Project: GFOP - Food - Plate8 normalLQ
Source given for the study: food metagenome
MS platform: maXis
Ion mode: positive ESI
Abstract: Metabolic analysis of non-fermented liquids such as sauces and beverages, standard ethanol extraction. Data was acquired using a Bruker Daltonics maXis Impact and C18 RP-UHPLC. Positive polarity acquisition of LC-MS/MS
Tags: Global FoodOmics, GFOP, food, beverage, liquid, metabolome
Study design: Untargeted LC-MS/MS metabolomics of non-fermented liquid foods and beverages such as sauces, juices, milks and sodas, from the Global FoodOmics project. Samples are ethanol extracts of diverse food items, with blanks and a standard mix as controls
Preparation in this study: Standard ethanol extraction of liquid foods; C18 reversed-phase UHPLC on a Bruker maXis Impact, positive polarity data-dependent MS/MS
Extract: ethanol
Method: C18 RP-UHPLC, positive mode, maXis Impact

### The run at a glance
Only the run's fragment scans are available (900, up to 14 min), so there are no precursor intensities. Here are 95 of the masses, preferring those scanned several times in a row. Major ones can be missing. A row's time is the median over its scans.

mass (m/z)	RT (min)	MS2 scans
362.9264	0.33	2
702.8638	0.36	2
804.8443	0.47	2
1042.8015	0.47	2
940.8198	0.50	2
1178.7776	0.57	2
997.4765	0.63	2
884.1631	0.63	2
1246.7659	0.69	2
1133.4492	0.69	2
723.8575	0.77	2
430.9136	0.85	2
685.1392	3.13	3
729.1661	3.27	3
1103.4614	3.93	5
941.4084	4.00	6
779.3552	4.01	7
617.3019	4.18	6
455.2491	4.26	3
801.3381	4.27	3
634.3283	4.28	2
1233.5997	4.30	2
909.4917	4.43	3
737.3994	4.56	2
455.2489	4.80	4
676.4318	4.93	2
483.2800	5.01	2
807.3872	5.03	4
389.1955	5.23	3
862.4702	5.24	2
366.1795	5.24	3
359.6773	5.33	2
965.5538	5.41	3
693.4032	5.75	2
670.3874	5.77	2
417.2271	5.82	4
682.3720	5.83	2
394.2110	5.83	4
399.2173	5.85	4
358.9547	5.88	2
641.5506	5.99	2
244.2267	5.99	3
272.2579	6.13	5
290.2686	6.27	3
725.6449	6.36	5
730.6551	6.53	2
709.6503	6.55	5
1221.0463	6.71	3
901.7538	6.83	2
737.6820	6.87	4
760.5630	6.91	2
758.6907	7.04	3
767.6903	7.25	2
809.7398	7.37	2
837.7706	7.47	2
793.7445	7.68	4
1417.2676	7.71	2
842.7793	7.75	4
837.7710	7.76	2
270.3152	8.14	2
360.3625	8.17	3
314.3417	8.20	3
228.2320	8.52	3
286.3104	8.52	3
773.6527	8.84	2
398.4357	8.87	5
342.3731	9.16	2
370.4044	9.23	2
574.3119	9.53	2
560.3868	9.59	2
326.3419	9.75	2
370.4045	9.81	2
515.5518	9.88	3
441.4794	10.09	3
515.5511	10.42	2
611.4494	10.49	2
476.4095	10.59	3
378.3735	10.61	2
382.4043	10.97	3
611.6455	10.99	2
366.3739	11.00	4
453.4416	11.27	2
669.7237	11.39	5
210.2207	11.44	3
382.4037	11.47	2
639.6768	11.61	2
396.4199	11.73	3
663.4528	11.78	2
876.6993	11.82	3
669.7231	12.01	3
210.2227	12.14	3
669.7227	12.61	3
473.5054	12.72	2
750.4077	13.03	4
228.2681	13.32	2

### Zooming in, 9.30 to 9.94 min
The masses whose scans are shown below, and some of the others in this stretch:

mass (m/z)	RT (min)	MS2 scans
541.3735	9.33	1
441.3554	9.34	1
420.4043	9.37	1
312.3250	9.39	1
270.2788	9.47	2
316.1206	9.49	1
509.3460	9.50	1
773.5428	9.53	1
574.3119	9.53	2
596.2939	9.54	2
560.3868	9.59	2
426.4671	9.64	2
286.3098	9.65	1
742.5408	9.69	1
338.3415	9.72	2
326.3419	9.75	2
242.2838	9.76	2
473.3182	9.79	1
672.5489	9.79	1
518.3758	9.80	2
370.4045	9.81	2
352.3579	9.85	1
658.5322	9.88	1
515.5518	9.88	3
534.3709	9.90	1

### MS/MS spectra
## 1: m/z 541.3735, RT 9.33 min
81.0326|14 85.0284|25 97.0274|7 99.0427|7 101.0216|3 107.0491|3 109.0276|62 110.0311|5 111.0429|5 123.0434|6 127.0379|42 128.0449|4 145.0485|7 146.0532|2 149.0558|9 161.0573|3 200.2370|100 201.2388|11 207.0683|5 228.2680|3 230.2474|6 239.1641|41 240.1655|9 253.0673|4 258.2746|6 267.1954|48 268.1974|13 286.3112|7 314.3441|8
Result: Ion formula probably C30H53O8+.
Peak assignments: 267.1954 = C16H27O3+; 239.1641 = C14H23O3+; 145.0485 = C6H9O4+; 127.0379 = C6H7O3+; 123.0434 = C7H7O2+; 111.0429 = C6H7O2+; 109.0276 = C6H5O2+; 99.0427 = C5H7O2+; 97.0274 = C5H5O2+; 85.0284 = C4H5O2+; 81.0326 = C5H5O+

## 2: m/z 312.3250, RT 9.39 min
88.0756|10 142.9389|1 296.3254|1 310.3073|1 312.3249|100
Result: Ion formula probably C20H42NO+.
Peak assignments: 312.3249 = C20H42NO+ precursor; 88.0756 = C4H10NO+
Chance of each structure for C20H41NO [M+H]+: 4-hexadecylmorpholine, CCCCCCCCCCCCCCCCN1CCOCC1 10%; not listed 90%

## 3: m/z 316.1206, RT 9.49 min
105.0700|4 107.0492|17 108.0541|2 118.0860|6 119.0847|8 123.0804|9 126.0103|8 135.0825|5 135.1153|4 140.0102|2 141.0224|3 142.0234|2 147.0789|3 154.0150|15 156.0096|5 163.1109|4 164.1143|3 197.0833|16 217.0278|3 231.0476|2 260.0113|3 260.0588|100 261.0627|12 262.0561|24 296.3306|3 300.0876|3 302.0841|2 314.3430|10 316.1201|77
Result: [M+H]+ of C17H18ClN3O, probably Bumetrizole, Cc1cc(-n2nc3ccc(Cl)cc3n2)c(O)c(C(C)(C)C)c1.

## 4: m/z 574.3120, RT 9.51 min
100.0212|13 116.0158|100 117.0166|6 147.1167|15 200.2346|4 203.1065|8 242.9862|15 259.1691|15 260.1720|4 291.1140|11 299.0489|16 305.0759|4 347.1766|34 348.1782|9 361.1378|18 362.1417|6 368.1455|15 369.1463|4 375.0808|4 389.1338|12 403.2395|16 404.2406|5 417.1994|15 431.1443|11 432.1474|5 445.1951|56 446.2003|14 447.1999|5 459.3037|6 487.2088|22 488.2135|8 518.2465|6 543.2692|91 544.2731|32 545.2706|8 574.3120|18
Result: Neutral losses: CH5N to 543.2692. Small ions: 147.1167 C11H15+. No formula scored well. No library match.

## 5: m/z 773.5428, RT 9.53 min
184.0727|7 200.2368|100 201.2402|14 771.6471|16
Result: Ion formula probably C39H79N2NaO9P+. This ion alone may not settle the call.
Peak assignments: 200.2368 = C13H30N+

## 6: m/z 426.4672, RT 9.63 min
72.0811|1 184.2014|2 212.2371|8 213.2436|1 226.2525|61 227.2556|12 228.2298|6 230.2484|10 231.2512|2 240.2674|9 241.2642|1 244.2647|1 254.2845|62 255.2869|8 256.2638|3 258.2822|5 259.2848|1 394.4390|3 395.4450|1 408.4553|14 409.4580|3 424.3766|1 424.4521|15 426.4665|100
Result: The ion is C28H60NO+. Likely class: Organonitrogen compounds.
Peak assignments: 426.4665 = C28H60NO+ precursor; 408.4553 = C28H58N+ loss of H2O; 394.4390 = C27H56N+ loss of CH4O; 254.2845 = C17H36N+; 240.2674 = C16H34N+; 228.2298 = C14H30NO+; 226.2525 = C15H32N+; 212.2371 = C14H30N+
Chance of each structure for C28H59NO [M+H]+: N-tetradecyltetradecan-1-amine oxide, CCCCCCCCCCCCCC[NH+]([O-])CCCCCCCCCCCCCC 8%; CCCCCCCCCCCCCC[N+]([O-])(CC)CCCCCCCCCCCC (in silico) 6%; not listed 86%

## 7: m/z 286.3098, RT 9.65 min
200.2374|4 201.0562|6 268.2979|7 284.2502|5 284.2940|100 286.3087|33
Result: The ion is C18H40NO+.

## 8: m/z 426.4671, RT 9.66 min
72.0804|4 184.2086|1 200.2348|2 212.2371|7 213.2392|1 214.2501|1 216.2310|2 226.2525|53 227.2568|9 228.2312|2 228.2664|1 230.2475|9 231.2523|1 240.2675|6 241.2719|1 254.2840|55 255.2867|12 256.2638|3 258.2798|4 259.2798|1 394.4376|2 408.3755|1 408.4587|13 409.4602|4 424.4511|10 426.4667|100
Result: The ion is C28H60NO+. Likely class: Organonitrogen compounds.
Peak assignments: 426.4667 = C28H60NO+ precursor; 256.2638 = C16H34NO+; 254.2840 = C17H36N+; 240.2675 = C16H34N+; 230.2475 = C14H32NO+; 226.2525 = C15H32N+; 212.2371 = C14H30N+; 72.0804 = C4H10N+
Chance of each structure for C28H59NO [M+H]+: N-tetradecyltetradecan-1-amine oxide, CCCCCCCCCCCCCC[NH+]([O-])CCCCCCCCCCCCCC 8%; CCCCCCCCCCCCCC[N+]([O-])(CC)CCCCCCCCCCCC (in silico) 6%; not listed 86%

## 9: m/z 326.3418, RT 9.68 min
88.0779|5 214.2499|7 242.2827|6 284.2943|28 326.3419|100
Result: The ion is C21H44NO+.
Peak assignments: 326.3419 = C21H44NO+ precursor; 284.2943 = C18H38NO+ loss of C3H6; 242.2827 = C16H36N+ loss of C5H8O
Chance of each structure for C21H43NO [M+H]+: 16-methyl-N-propan-2-ylheptadecanamide, CC(C)CCCCCCCCCCCCCCC(=O)NC(C)C 15%; N-propan-2-yloctadecanamide, CCCCCCCCCCCCCCCCCC(=O)NC(C)C 8%; N-propyloctadecanamide, CCCCCCCCCCCCCCCCCC(=O)NCCC 3%; not listed 74%

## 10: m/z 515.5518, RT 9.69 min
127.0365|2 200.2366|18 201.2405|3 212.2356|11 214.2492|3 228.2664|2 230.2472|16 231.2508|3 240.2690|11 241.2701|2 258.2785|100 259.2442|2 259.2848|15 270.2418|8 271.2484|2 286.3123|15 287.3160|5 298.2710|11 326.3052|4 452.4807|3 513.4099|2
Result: Ion formula probably C32H71N2O2+.
Peak assignments: 258.2785 = C16H36NO+; 230.2472 = C14H32NO+; 212.2356 = C14H30N+; 200.2366 = C13H30N+

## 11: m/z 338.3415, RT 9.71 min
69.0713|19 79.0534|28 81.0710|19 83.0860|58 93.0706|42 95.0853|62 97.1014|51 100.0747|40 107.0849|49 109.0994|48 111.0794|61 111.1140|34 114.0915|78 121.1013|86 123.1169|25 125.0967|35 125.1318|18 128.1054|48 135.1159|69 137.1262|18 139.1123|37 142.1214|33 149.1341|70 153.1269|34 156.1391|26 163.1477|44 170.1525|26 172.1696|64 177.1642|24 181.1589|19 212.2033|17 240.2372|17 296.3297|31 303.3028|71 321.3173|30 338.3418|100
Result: Likely formula C22H43NO ([M+H]+, ion C22H44NO+). Likely class: Fatty Acyls.
Peak assignments: 338.3418 = C22H44NO+ precursor; 303.3028 = C22H39+ loss of H2O + NH3; 296.3297 = C20H42N+ loss of C2H2O; 181.1589 = C12H21O+; 172.1696 = C10H22NO+; 170.1525 = C10H20NO+; 163.1477 = C12H19+; 153.1269 = C10H17O+; 142.1214 = C8H16NO+; 135.1159 = C10H15+; 128.1054 = C7H14NO+; 125.1318 = C9H17+; 123.1169 = C9H15+; 121.1013 = C9H13+; 114.0915 = C6H12NO+; 111.0794 = C7H11O+; 107.0849 = C8H11+; 100.0747 = C5H10NO+; 97.1014 = C7H13+; 95.0853 = C7H11+; 83.0860 = C6H11+; 79.0534 = C6H7+

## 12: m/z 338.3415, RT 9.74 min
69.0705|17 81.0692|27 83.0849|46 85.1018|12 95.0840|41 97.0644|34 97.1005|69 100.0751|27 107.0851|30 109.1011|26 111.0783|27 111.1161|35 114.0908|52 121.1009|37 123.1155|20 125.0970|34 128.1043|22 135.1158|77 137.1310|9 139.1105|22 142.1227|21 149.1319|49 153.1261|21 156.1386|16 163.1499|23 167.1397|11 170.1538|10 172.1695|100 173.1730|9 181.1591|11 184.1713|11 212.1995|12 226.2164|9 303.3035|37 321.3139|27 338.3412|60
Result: [M+H]+ of FA 22:1 amide, C22H43NO.
Peak assignments: 338.3412 = C22H44NO+ precursor; 321.3139 = C22H41O+ loss of NH3; 303.3035 = C22H39+ loss of H2O + NH3; 226.2164 = C14H28NO+; 212.1995 = C13H26NO+; 172.1695 = C10H22NO+; 170.1538 = C10H20NO+; 153.1261 = C10H17O+; 149.1319 = C11H17+; 142.1227 = C8H16NO+; 139.1105 = C9H15O+; 137.1310 = C10H17+; 135.1158 = C10H15+; 123.1155 = C9H15+; 121.1009 = C9H13+; 114.0908 = C6H12NO+; 111.1161 = C8H15+; 109.1011 = C8H13+; 107.0851 = C8H11+; 100.0751 = C5H10NO+; 97.1005 = C7H13+; 97.0644 = C6H9O+; 83.0849 = C6H11+; 81.0692 = C6H9+; 69.0705 = C5H9+

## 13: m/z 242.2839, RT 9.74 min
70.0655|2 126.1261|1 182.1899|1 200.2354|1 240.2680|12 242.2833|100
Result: The ion is C16H36N+.

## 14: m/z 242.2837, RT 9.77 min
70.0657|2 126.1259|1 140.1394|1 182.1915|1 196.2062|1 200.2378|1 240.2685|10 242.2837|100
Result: The ion is C16H36N+.

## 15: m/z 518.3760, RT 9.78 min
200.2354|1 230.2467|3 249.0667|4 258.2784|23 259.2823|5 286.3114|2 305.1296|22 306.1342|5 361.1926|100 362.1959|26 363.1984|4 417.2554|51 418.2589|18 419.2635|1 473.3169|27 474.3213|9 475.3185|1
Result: Neutral losses: C2H7N to 473.3169. Formula candidates: C31H53NO3P+ 0.12. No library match.

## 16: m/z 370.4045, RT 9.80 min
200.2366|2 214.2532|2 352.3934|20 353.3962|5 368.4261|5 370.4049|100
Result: Likely formula C24H51NO ([M+H]+, ion C24H52NO+).
Peak assignments: 370.4049 = C24H52NO+ precursor; 352.3934 = C24H50N+ loss of H2O; 200.2366 = C13H30N+
Chance of each structure for C24H51NO [M+H]+: CCCCCCCCCCCCCCCCCCCCCNCC(C)O (in silico) 8%; 1-aminotetracosan-2-ol, CCCCCCCCCCCCCCCCCCCCCCC(O)CN 5%; not listed 87%

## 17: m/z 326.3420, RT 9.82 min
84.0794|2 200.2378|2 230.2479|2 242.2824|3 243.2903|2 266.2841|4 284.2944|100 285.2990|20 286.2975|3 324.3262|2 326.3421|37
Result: Likely formula C21H43NO ([M+H]+, ion C21H44NO+). Likely class: Fatty Acyls.
Peak assignments: 326.3421 = C21H44NO+ precursor; 284.2944 = C18H38NO+ loss of C3H6; 266.2841 = C18H36N+ loss of C3H8O
Chance of each structure for C21H43NO [M+H]+: N-propan-2-yloctadecanamide, CCCCCCCCCCCCCCCCCC(=O)NC(C)C 33%; 16-methyl-N-propan-2-ylheptadecanamide, CC(C)CCCCCCCCCCCCCCC(=O)NC(C)C 3%; not listed 64%

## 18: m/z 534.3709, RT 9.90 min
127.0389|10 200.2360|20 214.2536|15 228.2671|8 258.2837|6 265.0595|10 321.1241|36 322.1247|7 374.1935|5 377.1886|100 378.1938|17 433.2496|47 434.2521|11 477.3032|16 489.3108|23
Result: Neutral losses: C2H7N to 489.3108. Small ions: 127.0389 C6H7O3+. No formula scored well. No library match.

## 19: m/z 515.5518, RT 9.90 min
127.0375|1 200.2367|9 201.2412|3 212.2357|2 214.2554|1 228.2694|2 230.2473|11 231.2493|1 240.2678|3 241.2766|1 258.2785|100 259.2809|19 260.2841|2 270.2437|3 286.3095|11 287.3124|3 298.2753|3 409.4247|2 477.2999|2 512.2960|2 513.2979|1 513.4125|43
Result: Ion formula probably C32H71N2O2+.
Peak assignments: 286.3095 = C18H40NO+; 258.2785 = C16H36NO+; 230.2473 = C14H32NO+; 200.2367 = C13H30N+

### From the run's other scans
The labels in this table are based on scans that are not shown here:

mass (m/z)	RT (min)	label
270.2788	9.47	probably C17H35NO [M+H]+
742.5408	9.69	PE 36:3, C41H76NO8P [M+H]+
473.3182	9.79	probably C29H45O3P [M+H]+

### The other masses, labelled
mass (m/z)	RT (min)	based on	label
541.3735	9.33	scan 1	tentatively C30H53O8+
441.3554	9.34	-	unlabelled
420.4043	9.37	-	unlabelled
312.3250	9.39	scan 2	tentatively C20H42NO+
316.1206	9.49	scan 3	likely Bumetrizole, C17H18ClN3O [M+H]+, usually a lab contaminant
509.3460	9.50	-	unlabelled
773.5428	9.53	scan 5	tentatively C39H79N2NaO9P+
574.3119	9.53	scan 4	unlabelled
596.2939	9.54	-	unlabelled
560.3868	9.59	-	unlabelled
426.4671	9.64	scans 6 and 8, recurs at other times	C28H60NO+ (perhaps background, or a peak's tail)
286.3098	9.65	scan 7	probably C18H40NO+
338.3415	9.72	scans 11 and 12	FA 22:1 amide, C22H43NO [M+H]+, usually a lab contaminant
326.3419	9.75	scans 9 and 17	probably C21H43NO [M+H]+
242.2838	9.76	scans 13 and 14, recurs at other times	probably C16H36N+ (perhaps background, or a peak's tail)
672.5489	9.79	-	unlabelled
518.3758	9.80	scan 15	unlabelled
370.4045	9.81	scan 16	probably C24H51NO [M+H]+
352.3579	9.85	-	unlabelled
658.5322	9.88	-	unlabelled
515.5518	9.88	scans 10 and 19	tentatively C32H71N2O2+
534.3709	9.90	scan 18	unlabelled